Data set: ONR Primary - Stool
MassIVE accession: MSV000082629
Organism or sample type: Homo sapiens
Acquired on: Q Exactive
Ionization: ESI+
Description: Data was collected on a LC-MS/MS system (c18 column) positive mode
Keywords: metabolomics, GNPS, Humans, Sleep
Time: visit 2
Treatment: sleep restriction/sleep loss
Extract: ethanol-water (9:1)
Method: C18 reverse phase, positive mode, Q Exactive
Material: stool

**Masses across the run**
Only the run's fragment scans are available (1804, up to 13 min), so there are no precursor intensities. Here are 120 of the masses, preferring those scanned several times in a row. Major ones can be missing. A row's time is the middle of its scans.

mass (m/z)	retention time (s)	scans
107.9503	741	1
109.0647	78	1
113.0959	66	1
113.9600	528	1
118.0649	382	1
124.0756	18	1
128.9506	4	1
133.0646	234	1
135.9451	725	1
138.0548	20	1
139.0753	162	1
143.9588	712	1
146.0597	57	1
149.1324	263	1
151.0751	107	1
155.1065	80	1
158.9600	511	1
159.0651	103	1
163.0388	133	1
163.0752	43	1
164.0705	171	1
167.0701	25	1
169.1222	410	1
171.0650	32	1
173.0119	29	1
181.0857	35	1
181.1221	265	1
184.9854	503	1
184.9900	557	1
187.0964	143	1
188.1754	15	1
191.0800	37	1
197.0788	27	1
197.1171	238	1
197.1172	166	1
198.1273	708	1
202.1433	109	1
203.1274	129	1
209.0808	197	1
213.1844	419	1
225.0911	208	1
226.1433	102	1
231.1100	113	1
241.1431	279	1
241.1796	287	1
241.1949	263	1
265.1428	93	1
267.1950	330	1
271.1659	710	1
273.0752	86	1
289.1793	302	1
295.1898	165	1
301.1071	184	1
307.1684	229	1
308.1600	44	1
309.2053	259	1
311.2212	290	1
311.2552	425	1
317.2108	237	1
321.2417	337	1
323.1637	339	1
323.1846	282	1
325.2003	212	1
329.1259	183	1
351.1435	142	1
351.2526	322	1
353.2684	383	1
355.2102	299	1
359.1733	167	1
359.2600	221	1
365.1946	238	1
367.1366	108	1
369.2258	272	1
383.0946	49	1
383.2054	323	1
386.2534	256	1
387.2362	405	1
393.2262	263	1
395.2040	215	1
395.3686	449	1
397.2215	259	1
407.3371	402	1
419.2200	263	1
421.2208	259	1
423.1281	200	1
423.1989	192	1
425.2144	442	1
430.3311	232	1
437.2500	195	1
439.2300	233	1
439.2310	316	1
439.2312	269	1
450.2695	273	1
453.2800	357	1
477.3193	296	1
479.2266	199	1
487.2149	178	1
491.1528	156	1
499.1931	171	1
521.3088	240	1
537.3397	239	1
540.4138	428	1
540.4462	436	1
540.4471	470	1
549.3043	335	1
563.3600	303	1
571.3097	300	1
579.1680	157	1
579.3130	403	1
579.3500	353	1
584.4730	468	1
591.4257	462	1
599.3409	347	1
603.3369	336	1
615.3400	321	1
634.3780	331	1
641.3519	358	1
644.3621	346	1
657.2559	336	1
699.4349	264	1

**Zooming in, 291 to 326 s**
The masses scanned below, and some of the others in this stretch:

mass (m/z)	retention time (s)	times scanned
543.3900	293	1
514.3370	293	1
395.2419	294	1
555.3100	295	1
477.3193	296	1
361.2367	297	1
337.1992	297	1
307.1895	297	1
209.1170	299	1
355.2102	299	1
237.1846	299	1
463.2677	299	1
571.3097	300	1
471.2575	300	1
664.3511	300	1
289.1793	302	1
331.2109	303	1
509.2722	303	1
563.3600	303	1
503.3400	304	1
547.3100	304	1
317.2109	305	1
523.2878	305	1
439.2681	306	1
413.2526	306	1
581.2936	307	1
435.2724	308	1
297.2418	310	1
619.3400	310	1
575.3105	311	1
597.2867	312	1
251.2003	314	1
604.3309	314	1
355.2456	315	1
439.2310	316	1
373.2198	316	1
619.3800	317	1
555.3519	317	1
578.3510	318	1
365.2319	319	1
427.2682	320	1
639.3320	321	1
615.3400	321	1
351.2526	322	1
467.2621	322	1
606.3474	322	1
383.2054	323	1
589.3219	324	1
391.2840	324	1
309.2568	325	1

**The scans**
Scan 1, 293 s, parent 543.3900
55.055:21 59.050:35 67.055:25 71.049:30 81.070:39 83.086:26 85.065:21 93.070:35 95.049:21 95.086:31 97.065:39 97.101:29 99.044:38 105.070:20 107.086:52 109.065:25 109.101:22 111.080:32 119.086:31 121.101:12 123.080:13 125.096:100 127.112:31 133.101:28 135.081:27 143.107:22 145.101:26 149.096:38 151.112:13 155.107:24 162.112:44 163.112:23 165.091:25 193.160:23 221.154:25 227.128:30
Best ion formula, uncertain: C30H55O8+. Estimated probability 0.51.
Peak assignments:
- 55.055 = C4H7+
- 59.050 = C3H7O+
- 67.055 = C5H7+
- 71.049 = C4H7O+
- 81.070 = C6H9+
- 83.086 = C6H11+
- 85.065 = C5H9O+
- 93.070 = C7H9+
- 95.049 = C6H7O+
- 95.086 = C7H11+
- 97.065 = C6H9O+
- 97.101 = C7H13+
- 99.044 = C5H7O2+
- 105.070 = C8H9+
- 107.086 = C8H11+
- 109.065 = C7H9O+
- 109.101 = C8H13+
- 111.080 = C7H11O+
- 119.086 = C9H11+
- 127.112 = C8H15O+
- 133.101 = C10H13+
- 143.107 = C8H15O2+
- 145.101 = C11H13+
- 149.096 = C10H13O+
- 151.112 = C10H15O+
- 155.107 = C9H15O2+
- 163.112 = C11H15O+
- 165.091 = C10H13O2+
- 193.160 = C13H21O+
- 221.154 = C14H21O2+
- 227.128 = C12H19O4+
Candidates for C30H54O8 [M+H]+, with the chance of each:
- CC(C)(O)C1CCC(C)(C2CCC(C)(C(O)CCC(O)C3(C)CCC(C4(C)CCC(C(C)(C)O)O4)O3)O2)O1: 0.07
- CC(C)(O)C1CCC(C)(C(O)CCC(C)(O)C2CCC3OC(C4(C)CCC(C(C)(C)O)O4)CCC3(C)O2)O1 (in silico): 0.07
- other: 0.86

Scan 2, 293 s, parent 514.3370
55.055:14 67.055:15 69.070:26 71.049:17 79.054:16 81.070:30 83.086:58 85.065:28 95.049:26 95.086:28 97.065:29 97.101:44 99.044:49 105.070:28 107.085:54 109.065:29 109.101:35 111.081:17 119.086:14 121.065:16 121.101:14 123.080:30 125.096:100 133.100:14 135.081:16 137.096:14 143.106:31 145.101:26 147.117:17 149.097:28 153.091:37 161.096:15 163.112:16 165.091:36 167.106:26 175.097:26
Likely formula C27H44O8 ([M+NH4]+, ion C27H48NO8+). Estimated probability 0.76.
Peak assignments:
- 55.055 = C4H7+
- 67.055 = C5H7+
- 69.070 = C5H9+
- 71.049 = C4H7O+
- 79.054 = C6H7+
- 81.070 = C6H9+
- 83.086 = C6H11+
- 85.065 = C5H9O+
- 95.049 = C6H7O+
- 95.086 = C7H11+
- 97.065 = C6H9O+
- 97.101 = C7H13+
- 99.044 = C5H7O2+
- 105.070 = C8H9+
- 107.085 = C8H11+
- 109.065 = C7H9O+
- 109.101 = C8H13+
- 111.081 = C7H11O+
- 119.086 = C9H11+
- 121.065 = C8H9O+
- 133.100 = C10H13+
- 137.096 = C9H13O+
- 143.106 = C8H15O2+
- 145.101 = C11H13+
- 147.117 = C11H15+
- 149.097 = C10H13O+
- 153.091 = C9H13O2+
- 161.096 = C11H13O+
- 163.112 = C11H15O+
- 165.091 = C10H13O2+
- 167.106 = C10H15O2+
- 175.097 = C8H15O4+

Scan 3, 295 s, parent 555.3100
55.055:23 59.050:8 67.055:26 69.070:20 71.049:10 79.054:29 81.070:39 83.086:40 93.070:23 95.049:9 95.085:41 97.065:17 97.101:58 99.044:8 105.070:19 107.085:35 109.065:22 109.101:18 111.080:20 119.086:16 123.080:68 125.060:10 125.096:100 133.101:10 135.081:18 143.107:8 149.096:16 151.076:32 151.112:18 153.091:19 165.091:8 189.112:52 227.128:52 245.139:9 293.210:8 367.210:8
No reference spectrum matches. Tentative formulas, best first: C36H43O5+, score 0.75. Assuming C36H43O5+: fragments: 293.210 C18H29O3+, 245.139 C12H21O5+, 227.128 C12H19O4+, 189.112 C9H17O4+, 165.091 C10H13O2+, 153.091 C9H13O2+, 151.112 C10H15O+, 151.076 C9H11O2+, 149.096 C10H13O+, 143.107 C8H15O2+, 133.101 C10H13+, 125.060 C7H9O2+, 119.086 C9H11+, 111.080 C7H11O+, 109.101 C8H13+, 109.065 C7H9O+, 107.085 C8H11+, 105.070 C8H9+, 99.044 C5H7O2+, 97.101 C7H13+, 97.065 C6H9O+, 95.085 C7H11+, 95.049 C6H7O+, 93.070 C7H9+, 83.086 C6H11+, 81.070 C6H9+, 79.054 C6H7+, 71.049 C4H7O+, 69.070 C5H9+, 67.055 C5H7+, 59.050 C3H7O+, 55.055 C4H7+.

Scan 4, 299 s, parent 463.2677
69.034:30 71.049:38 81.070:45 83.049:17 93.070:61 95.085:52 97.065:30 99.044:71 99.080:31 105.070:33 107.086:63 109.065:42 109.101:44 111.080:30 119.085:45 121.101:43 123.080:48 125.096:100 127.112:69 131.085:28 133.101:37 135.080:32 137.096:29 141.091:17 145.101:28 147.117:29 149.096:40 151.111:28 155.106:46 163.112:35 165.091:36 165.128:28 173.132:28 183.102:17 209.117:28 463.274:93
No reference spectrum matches. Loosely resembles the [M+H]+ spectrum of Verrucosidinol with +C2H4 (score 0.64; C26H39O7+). Tentative formulas, best first: C26H39O7+, score 0.54. If right, neutral C26H38O7, [M+H]+. Assuming C26H39O7+: fragments: 209.117 C12H17O3+, 183.102 C10H15O3+, 173.132 C13H17+, 165.128 C11H17O+, 165.091 C10H13O2+, 163.112 C11H15O+, 155.106 C9H15O2+, 151.111 C10H15O+, 149.096 C10H13O+, 147.117 C11H15+, 145.101 C11H13+, 141.091 C8H13O2+, 137.096 C9H13O+, 133.101 C10H13+, 131.085 C10H11+, 127.112 C8H15O+, 119.085 C9H11+, 111.080 C7H11O+, 109.101 C8H13+, 109.065 C7H9O+, 107.086 C8H11+, 105.070 C8H9+, 99.080 C6H11O+, 99.044 C5H7O2+, 97.065 C6H9O+, 95.085 C7H11+, 93.070 C7H9+, 83.049 C5H7O+, 81.070 C6H9+, 71.049 C4H7O+, 69.034 C4H5O+.

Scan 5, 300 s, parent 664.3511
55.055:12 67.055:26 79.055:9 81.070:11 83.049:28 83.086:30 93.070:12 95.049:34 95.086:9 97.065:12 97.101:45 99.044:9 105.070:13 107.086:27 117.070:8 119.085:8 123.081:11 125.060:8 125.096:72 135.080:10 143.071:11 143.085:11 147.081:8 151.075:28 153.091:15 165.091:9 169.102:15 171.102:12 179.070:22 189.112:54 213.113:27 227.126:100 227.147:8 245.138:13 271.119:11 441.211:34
Best ion formula, uncertain: C31H54NO14+. Estimated probability 0.59.
Peak assignments:
- 55.055 = C4H7+
- 67.055 = C5H7+
- 79.055 = C6H7+
- 81.070 = C6H9+
- 83.049 = C5H7O+
- 83.086 = C6H11+
- 93.070 = C7H9+
- 95.049 = C6H7O+
- 95.086 = C7H11+
- 97.065 = C6H9O+
- 97.101 = C7H13+
- 99.044 = C5H7O2+
- 105.070 = C8H9+
- 107.086 = C8H11+
- 117.070 = C9H9+
- 119.085 = C9H11+
- 125.060 = C7H9O2+
- 143.071 = C7H11O3+
- 143.085 = C11H11+
- 147.081 = C10H11O+
- 151.075 = C9H11O2+
- 153.091 = C9H13O2+
- 165.091 = C10H13O2+
- 169.102 = C13H13+
- 171.102 = C9H15O3+
- 179.070 = C10H11O3+
- 189.112 = C9H17O4+
- 245.138 = C12H21O5+
- 441.211 = C22H33O9+

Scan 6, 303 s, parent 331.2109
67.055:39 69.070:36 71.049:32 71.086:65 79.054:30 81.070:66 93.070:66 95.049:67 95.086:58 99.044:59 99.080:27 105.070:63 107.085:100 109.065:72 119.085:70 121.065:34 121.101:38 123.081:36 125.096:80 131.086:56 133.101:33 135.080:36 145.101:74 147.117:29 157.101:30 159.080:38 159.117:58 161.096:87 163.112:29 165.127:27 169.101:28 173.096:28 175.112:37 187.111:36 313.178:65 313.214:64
Best ion formula, uncertain: C17H31O6+. Estimated probability 0.61.
Peak assignments:
- 67.055 = C5H7+
- 69.070 = C5H9+
- 71.049 = C4H7O+
- 71.086 = C5H11+
- 79.054 = C6H7+
- 81.070 = C6H9+
- 93.070 = C7H9+
- 95.049 = C6H7O+
- 95.086 = C7H11+
- 99.044 = C5H7O2+
- 99.080 = C6H11O+
- 105.070 = C8H9+
- 107.085 = C8H11+
- 109.065 = C7H9O+
- 119.085 = C9H11+
- 121.065 = C8H9O+
- 131.086 = C10H11+
- 133.101 = C10H13+
- 145.101 = C11H13+
- 147.117 = C11H15+
- 157.101 = C12H13+
- 159.080 = C11H11O+
- 159.117 = C12H15+
- 161.096 = C11H13O+
- 163.112 = C11H15O+
- 165.127 = C11H17O+
- 169.101 = C13H13+
- 173.096 = C12H13O+
- 175.112 = C12H15O+

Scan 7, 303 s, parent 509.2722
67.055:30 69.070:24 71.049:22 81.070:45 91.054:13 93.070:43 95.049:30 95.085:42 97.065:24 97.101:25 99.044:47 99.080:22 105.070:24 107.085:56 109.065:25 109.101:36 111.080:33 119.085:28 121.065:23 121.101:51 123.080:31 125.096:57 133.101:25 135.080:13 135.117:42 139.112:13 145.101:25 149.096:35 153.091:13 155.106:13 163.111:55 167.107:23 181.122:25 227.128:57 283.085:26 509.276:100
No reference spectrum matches. Tentative formulas, best first: C25H42NaO9+, score 0.14. Fragments with one fitting formula: 167.107 C10H15O2+, 163.111 C11H15O+, 155.106 C9H15O2+, 149.096 C10H13O+, 145.101 C11H13+, 139.112 C9H15O+, 135.117 C10H15+, 133.101 C10H13+, 121.065 C8H9O+, 119.085 C9H11+, 111.080 C7H11O+, 109.101 C8H13+, 109.065 C7H9O+, 107.085 C8H11+, 105.070 C8H9+, 99.080 C6H11O+, 99.044 C5H7O2+, 97.101 C7H13+, 97.065 C6H9O+, 95.085 C7H11+, 95.049 C6H7O+, 93.070 C7H9+, 91.054 C7H7+, 81.070 C6H9+, 71.049 C4H7O+, 69.070 C5H9+, 67.055 C5H7+. Possible markers: 91.054 (benzyl or tropylium).

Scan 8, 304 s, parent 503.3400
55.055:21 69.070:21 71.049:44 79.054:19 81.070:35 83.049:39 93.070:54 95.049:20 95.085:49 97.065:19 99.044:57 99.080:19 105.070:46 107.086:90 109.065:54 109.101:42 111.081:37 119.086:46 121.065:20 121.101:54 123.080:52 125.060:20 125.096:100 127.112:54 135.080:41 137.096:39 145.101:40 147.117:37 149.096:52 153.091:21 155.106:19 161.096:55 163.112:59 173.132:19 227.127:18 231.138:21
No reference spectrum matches. Tentative formulas, best first: C27H51O6S+, score 0.21. Fragments with one fitting formula: 173.132 C13H17+, 163.112 C11H15O+, 155.106 C9H15O2+, 153.091 C9H13O2+, 149.096 C10H13O+, 147.117 C11H15+, 145.101 C11H13+, 137.096 C9H13O+, 127.112 C8H15O+, 121.065 C8H9O+, 119.086 C9H11+, 111.081 C7H11O+, 109.101 C8H13+, 109.065 C7H9O+, 107.086 C8H11+, 105.070 C8H9+, 99.080 C6H11O+, 99.044 C5H7O2+, 97.065 C6H9O+, 95.085 C7H11+, 95.049 C6H7O+, 93.070 C7H9+, 83.049 C5H7O+, 81.070 C6H9+, 79.054 C6H7+, 71.049 C4H7O+, 69.070 C5H9+, 55.055 C4H7+.

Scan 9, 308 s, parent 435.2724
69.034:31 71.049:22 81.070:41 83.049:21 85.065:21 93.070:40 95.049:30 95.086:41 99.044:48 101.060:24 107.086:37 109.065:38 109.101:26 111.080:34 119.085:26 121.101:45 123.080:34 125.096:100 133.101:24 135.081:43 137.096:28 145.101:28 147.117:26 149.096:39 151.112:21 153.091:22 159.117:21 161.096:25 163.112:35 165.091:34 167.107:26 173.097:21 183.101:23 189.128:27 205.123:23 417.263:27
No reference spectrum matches. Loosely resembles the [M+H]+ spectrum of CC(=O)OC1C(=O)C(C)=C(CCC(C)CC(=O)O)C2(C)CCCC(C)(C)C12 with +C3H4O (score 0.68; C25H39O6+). Tentative formulas, best first: C25H39O6+, score 0.84. Assuming C25H39O6+: fragments: 417.263 C25H37O5+, 205.123 C13H17O2+, 189.128 C13H17O+, 183.101 C10H15O3+, 173.097 C12H13O+, 167.107 C10H15O2+, 165.091 C10H13O2+, 163.112 C11H15O+, 161.096 C11H13O+, 159.117 C12H15+, 153.091 C9H13O2+, 151.112 C10H15O+, 149.096 C10H13O+, 147.117 C11H15+, 145.101 C11H13+, 137.096 C9H13O+, 133.101 C10H13+, 119.085 C9H11+, 111.080 C7H11O+, 109.101 C8H13+, 109.065 C7H9O+, 107.086 C8H11+, 101.060 C5H9O2+, 99.044 C5H7O2+, 95.086 C7H11+, 95.049 C6H7O+, 93.070 C7H9+, 85.065 C5H9O+, 83.049 C5H7O+, 81.070 C6H9+, 71.049 C4H7O+, 69.034 C4H5O+. Neutral losses: H2O to 417.263.

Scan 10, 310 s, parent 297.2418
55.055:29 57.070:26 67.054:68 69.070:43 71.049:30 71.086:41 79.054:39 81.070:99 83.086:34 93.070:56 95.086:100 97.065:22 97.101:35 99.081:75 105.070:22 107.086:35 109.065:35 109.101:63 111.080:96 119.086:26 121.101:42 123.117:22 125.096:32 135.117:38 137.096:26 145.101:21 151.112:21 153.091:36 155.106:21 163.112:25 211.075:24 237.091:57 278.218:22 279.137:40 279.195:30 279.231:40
Probably FA 18:2;O, C18H32O3, as [M+H]+. Estimated probability 0.81.
Peak assignments:
- 55.055 = C4H7+
- 57.070 = C4H9+
- 67.054 = C5H7+
- 69.070 = C5H9+
- 71.049 = C4H7O+
- 71.086 = C5H11+
- 79.054 = C6H7+
- 81.070 = C6H9+
- 83.086 = C6H11+
- 93.070 = C7H9+
- 95.086 = C7H11+
- 97.065 = C6H9O+
- 97.101 = C7H13+
- 99.081 = C6H11O+
- 105.070 = C8H9+
- 107.086 = C8H11+
- 109.065 = C7H9O+
- 109.101 = C8H13+
- 111.080 = C7H11O+
- 119.086 = C9H11+
- 123.117 = C9H15+
- 135.117 = C10H15+
- 137.096 = C9H13O+
- 145.101 = C11H13+
- 151.112 = C10H15O+
- 153.091 = C9H13O2+
- 155.106 = C9H15O2+
- 163.112 = C11H15O+

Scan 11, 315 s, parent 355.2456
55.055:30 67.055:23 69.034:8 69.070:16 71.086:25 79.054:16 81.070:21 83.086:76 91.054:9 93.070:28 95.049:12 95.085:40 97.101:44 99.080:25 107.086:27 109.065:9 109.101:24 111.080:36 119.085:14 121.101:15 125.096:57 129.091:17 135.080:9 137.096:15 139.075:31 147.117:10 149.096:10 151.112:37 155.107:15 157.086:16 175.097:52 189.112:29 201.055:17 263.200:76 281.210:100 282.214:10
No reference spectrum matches. No formula scored well. Fragments with one fitting formula: 155.107 C9H15O2+, 151.112 C10H15O+, 149.096 C10H13O+, 147.117 C11H15+, 139.075 C8H11O2+, 137.096 C9H13O+, 129.091 C7H13O2+, 119.085 C9H11+, 111.080 C7H11O+, 109.101 C8H13+, 109.065 C7H9O+, 107.086 C8H11+, 99.080 C6H11O+, 97.101 C7H13+, 95.085 C7H11+, 95.049 C6H7O+, 93.070 C7H9+, 91.054 C7H7+, 83.086 C6H11+, 81.070 C6H9+, 79.054 C6H7+, 71.086 C5H11+, 69.070 C5H9+, 69.034 C4H5O+, 67.055 C5H7+.

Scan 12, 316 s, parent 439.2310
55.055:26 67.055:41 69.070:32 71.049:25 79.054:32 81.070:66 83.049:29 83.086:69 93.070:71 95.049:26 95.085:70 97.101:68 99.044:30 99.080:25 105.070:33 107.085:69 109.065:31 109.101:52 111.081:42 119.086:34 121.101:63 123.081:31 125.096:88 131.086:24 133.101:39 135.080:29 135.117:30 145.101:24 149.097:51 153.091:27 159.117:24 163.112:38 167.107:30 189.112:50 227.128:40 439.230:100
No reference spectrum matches. Tentative formulas, best first: C23H35O8+, score 0.33. Fragments with one fitting formula: 167.107 C10H15O2+, 163.112 C11H15O+, 159.117 C12H15+, 153.091 C9H13O2+, 149.097 C10H13O+, 145.101 C11H13+, 135.117 C10H15+, 133.101 C10H13+, 131.086 C10H11+, 119.086 C9H11+, 111.081 C7H11O+, 109.101 C8H13+, 109.065 C7H9O+, 107.085 C8H11+, 105.070 C8H9+, 99.080 C6H11O+, 99.044 C5H7O2+, 97.101 C7H13+, 95.085 C7H11+, 95.049 C6H7O+, 93.070 C7H9+, 83.086 C6H11+, 83.049 C5H7O+, 81.070 C6H9+, 79.054 C6H7+, 71.049 C4H7O+, 69.070 C5H9+, 67.055 C5H7+, 55.055 C4H7+.

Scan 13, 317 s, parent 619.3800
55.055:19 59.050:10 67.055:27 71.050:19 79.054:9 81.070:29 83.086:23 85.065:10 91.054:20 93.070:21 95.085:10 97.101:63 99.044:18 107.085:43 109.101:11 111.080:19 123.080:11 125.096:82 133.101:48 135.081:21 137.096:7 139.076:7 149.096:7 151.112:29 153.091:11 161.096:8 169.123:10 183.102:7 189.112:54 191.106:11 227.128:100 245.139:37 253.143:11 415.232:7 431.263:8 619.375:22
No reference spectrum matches. Tentative formulas, best first: C33H56NaO9+, score 0.15. Fragments with one fitting formula: 151.112 C10H15O+, 149.096 C10H13O+, 139.076 C8H11O2+, 137.096 C9H13O+, 133.101 C10H13+, 111.080 C7H11O+, 109.101 C8H13+, 107.085 C8H11+, 99.044 C5H7O2+, 97.101 C7H13+, 95.085 C7H11+, 93.070 C7H9+, 91.054 C7H7+, 85.065 C5H9O+, 83.086 C6H11+, 81.070 C6H9+, 79.054 C6H7+, 71.050 C4H7O+, 67.055 C5H7+, 55.055 C4H7+. Possible markers: 91.054 (benzyl or tropylium).

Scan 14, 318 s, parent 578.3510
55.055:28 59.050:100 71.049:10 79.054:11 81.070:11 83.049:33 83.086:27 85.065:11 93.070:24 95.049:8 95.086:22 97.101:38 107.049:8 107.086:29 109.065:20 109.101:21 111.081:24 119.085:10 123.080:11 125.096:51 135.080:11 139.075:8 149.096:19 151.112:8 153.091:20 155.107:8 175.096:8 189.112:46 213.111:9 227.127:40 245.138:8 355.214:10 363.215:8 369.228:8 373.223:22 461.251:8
Best ion formula, uncertain: C28H52NO11+. Estimated probability 0.51.
Peak assignments:
- 55.055 = C4H7+
- 59.050 = C3H7O+
- 71.049 = C4H7O+
- 79.054 = C6H7+
- 81.070 = C6H9+
- 83.049 = C5H7O+
- 83.086 = C6H11+
- 85.065 = C5H9O+
- 93.070 = C7H9+
- 95.049 = C6H7O+
- 95.086 = C7H11+
- 97.101 = C7H13+
- 107.049 = C7H7O+
- 107.086 = C8H11+
- 109.065 = C7H9O+
- 109.101 = C8H13+
- 111.081 = C7H11O+
- 119.085 = C9H11+
- 139.075 = C8H11O2+
- 149.096 = C10H13O+
- 151.112 = C10H15O+
- 153.091 = C9H13O2+
- 155.107 = C9H15O2+
- 175.096 = C8H15O4+
- 189.112 = C9H17O4+
- 213.111 = C11H17O4+
- 227.127 = C12H19O4+
- 245.138 = C12H21O5+
- 373.223 = C19H33O7+

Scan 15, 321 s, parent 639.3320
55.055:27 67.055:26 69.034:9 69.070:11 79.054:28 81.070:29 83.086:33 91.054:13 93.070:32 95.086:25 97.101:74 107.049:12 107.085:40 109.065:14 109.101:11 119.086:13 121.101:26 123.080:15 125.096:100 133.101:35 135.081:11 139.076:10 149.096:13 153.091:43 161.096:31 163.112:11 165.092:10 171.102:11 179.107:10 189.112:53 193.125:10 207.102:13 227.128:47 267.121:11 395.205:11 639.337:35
Best ion formula, uncertain: C31H52NaO12+. Another ion of the same compound would help confirm this. Estimated probability 0.51.
Peak assignments:
- 55.055 = C4H7+
- 67.055 = C5H7+
- 69.034 = C4H5O+
- 69.070 = C5H9+
- 79.054 = C6H7+
- 81.070 = C6H9+
- 83.086 = C6H11+
- 91.054 = C7H7+
- 93.070 = C7H9+
- 95.086 = C7H11+
- 97.101 = C7H13+
- 107.049 = C7H7O+
- 107.085 = C8H11+
- 109.065 = C7H9O+
- 109.101 = C8H13+
- 119.086 = C9H11+
- 133.101 = C10H13+
- 139.076 = C8H11O2+
- 149.096 = C10H13O+
- 153.091 = C9H13O2+
- 161.096 = C11H13O+
- 163.112 = C11H15O+
- 165.092 = C10H13O2+
- 171.102 = C9H15O3+
- 179.107 = C11H15O2+
- 189.112 = C9H17O4+
- 207.102 = C12H15O3+
- 227.128 = C12H19O4+
- 267.121 = C12H20NaO5+
- 395.205 = C19H32NaO7+
- 639.337 = precursor

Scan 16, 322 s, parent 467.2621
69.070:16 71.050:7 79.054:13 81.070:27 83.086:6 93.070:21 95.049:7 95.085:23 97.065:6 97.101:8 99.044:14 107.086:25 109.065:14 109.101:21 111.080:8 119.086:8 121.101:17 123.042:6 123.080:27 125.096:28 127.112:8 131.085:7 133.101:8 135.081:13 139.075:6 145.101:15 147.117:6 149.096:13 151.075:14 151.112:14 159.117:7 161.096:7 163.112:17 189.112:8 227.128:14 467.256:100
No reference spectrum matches. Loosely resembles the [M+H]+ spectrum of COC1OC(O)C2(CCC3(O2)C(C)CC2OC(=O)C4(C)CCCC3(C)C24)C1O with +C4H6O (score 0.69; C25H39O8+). Tentative formulas, best first: C25H39O8+, score 0.27. Fragments with one fitting formula: 163.112 C11H15O+, 159.117 C12H15+, 151.112 C10H15O+, 149.096 C10H13O+, 147.117 C11H15+, 145.101 C11H13+, 133.101 C10H13+, 131.085 C10H11+, 127.112 C8H15O+, 119.086 C9H11+, 111.080 C7H11O+, 109.101 C8H13+, 109.065 C7H9O+, 107.086 C8H11+, 99.044 C5H7O2+, 97.101 C7H13+, 97.065 C6H9O+, 95.085 C7H11+, 95.049 C6H7O+, 93.070 C7H9+, 83.086 C6H11+, 81.070 C6H9+, 79.054 C6H7+, 71.050 C4H7O+, 69.070 C5H9+.

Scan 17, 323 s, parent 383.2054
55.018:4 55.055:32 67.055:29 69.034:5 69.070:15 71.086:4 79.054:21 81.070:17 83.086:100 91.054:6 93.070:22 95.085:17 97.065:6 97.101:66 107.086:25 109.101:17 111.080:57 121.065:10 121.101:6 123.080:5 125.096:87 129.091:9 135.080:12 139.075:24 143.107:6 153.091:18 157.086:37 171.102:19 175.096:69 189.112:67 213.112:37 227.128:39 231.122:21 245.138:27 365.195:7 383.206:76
Best ion formula, uncertain: C20H31O7+. This scan alone may not settle the call. Estimated probability 0.77.
Peak assignments:
- 55.018 = C3H3O+
- 55.055 = C4H7+
- 67.055 = C5H7+
- 69.034 = C4H5O+
- 69.070 = C5H9+
- 71.086 = C5H11+
- 79.054 = C6H7+
- 81.070 = C6H9+
- 83.086 = C6H11+
- 91.054 = C7H7+
- 93.070 = C7H9+
- 95.085 = C7H11+
- 97.065 = C6H9O+
- 97.101 = C7H13+
- 107.086 = C8H11+
- 109.101 = C8H13+
- 111.080 = C7H11O+
- 121.065 = C8H9O+
- 129.091 = C7H13O2+
- 139.075 = C8H11O2+
- 143.107 = C8H15O2+
- 153.091 = C9H13O2+
- 157.086 = C8H13O3+
- 171.102 = C9H15O3+
- 175.096 = C8H15O4+
- 189.112 = C9H17O4+
- 213.112 = C11H17O4+
- 227.128 = C12H19O4+
- 231.122 = C11H19O5+
- 245.138 = C12H21O5+
- 383.206 = precursor

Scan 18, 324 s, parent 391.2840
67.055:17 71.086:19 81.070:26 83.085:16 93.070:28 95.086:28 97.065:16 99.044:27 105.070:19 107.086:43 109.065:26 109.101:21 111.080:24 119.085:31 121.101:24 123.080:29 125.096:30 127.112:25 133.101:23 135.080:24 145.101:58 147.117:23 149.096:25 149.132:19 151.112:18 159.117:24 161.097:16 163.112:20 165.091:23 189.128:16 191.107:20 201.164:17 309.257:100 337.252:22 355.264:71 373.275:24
[M+H]+ of C24H38O4; best candidate, uncertain: 12-Ketolithocholic acid, CC(CCC(=O)O)C1CCC2C3CCC4CC(O)CCC4(C)C3CC(=O)C12C. Estimated probability 0.53. Class: Steroids and steroid derivatives.
Peak assignments:
- 67.055 = C5H7+
- 71.086 = C5H11+
- 81.070 = C6H9+
- 83.085 = C6H11+
- 93.070 = C7H9+
- 95.086 = C7H11+
- 97.065 = C6H9O+
- 99.044 = C5H7O2+
- 105.070 = C8H9+
- 107.086 = C8H11+
- 109.065 = C7H9O+
- 109.101 = C8H13+
- 111.080 = C7H11O+
- 119.085 = C9H11+
- 127.112 = C8H15O+
- 133.101 = C10H13+
- 145.101 = C11H13+
- 147.117 = C11H15+
- 149.096 = C10H13O+
- 149.132 = C11H17+
- 151.112 = C10H15O+
- 159.117 = C12H15+
- 161.097 = C11H13O+
- 163.112 = C11H15O+
- 165.091 = C10H13O2+
- 189.128 = C13H17O+
- 191.107 = C12H15O2+
- 201.164 = C15H21+
- 309.257 = C23H33+
- 337.252 = C24H33O+ (3 H2O lost)
- 355.264 = C24H35O2+ (2 H2O lost)
- 373.275 = C24H37O3+ (H2O lost)
Candidates for C24H38O4 [M+H]+, with the chance of each:
- 12-Ketolithocholic acid, CC(CCC(=O)O)C1CCC2C3CCC4CC(O)CCC4(C)C3CC(=O)C12C: 0.53
- 3a,7k-chenodeoxy-cholic-acid, CC(CCC(=O)O)C1CCC2C3C(=O)CC4CC(O)CCC4(C)C3CCC12C: 0.09
- 3beta-Hydroxy-11-oxo-5beta-cholan-24-oic Acid, CC(CCC(=O)O)C1CCC2C3CCC4CC(O)CCC4(C)C3C(=O)CC12C: 0.09
- 7beta-Hydroxy-12-oxo-5beta-cholan-24-oic Acid, CC(CCC(=O)O)C1CCC2C3C(O)CC4CCCCC4(C)C3CC(=O)C12C: 0.06
- CC(CCC(=O)O)C1CCC2C3CC(=O)C4CC(O)CCC4(C)C3CCC12C: 0.05
- other: 0.18

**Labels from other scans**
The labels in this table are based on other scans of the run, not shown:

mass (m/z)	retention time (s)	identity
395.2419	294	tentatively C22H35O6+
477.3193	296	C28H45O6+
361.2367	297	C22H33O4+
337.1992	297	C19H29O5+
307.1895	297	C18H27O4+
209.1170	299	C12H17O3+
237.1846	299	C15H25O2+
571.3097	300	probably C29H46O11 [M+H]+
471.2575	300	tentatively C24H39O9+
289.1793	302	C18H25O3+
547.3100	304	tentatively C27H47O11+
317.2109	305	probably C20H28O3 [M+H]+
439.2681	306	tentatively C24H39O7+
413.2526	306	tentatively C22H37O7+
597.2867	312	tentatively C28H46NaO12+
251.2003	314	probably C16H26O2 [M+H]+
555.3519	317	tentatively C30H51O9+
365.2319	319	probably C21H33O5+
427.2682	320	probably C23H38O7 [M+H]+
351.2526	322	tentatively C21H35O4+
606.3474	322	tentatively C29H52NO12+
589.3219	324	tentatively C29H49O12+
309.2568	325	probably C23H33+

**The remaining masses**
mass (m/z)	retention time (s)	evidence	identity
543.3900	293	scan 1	tentatively C30H55O8+
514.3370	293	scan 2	probably C27H44O8 [M+NH4]+
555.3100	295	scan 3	not assigned
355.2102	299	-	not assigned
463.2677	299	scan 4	not assigned
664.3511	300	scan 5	tentatively C31H54NO14+
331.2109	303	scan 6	tentatively C17H31O6+
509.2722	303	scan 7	not assigned
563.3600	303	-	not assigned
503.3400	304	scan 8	not assigned
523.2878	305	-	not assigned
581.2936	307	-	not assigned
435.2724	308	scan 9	not assigned
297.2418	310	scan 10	likely FA 18:2;O, C18H32O3 [M+H]+
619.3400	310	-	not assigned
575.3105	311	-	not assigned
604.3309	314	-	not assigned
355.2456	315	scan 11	not assigned
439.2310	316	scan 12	not assigned
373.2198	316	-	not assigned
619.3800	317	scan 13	not assigned
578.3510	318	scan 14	tentatively C28H52NO11+
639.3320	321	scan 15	tentatively C31H52NaO12+
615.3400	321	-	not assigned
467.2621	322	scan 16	not assigned
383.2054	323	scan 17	tentatively C20H31O7+
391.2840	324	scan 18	tentatively 12-Ketolithocholic acid, C24H38O4 [M+H]+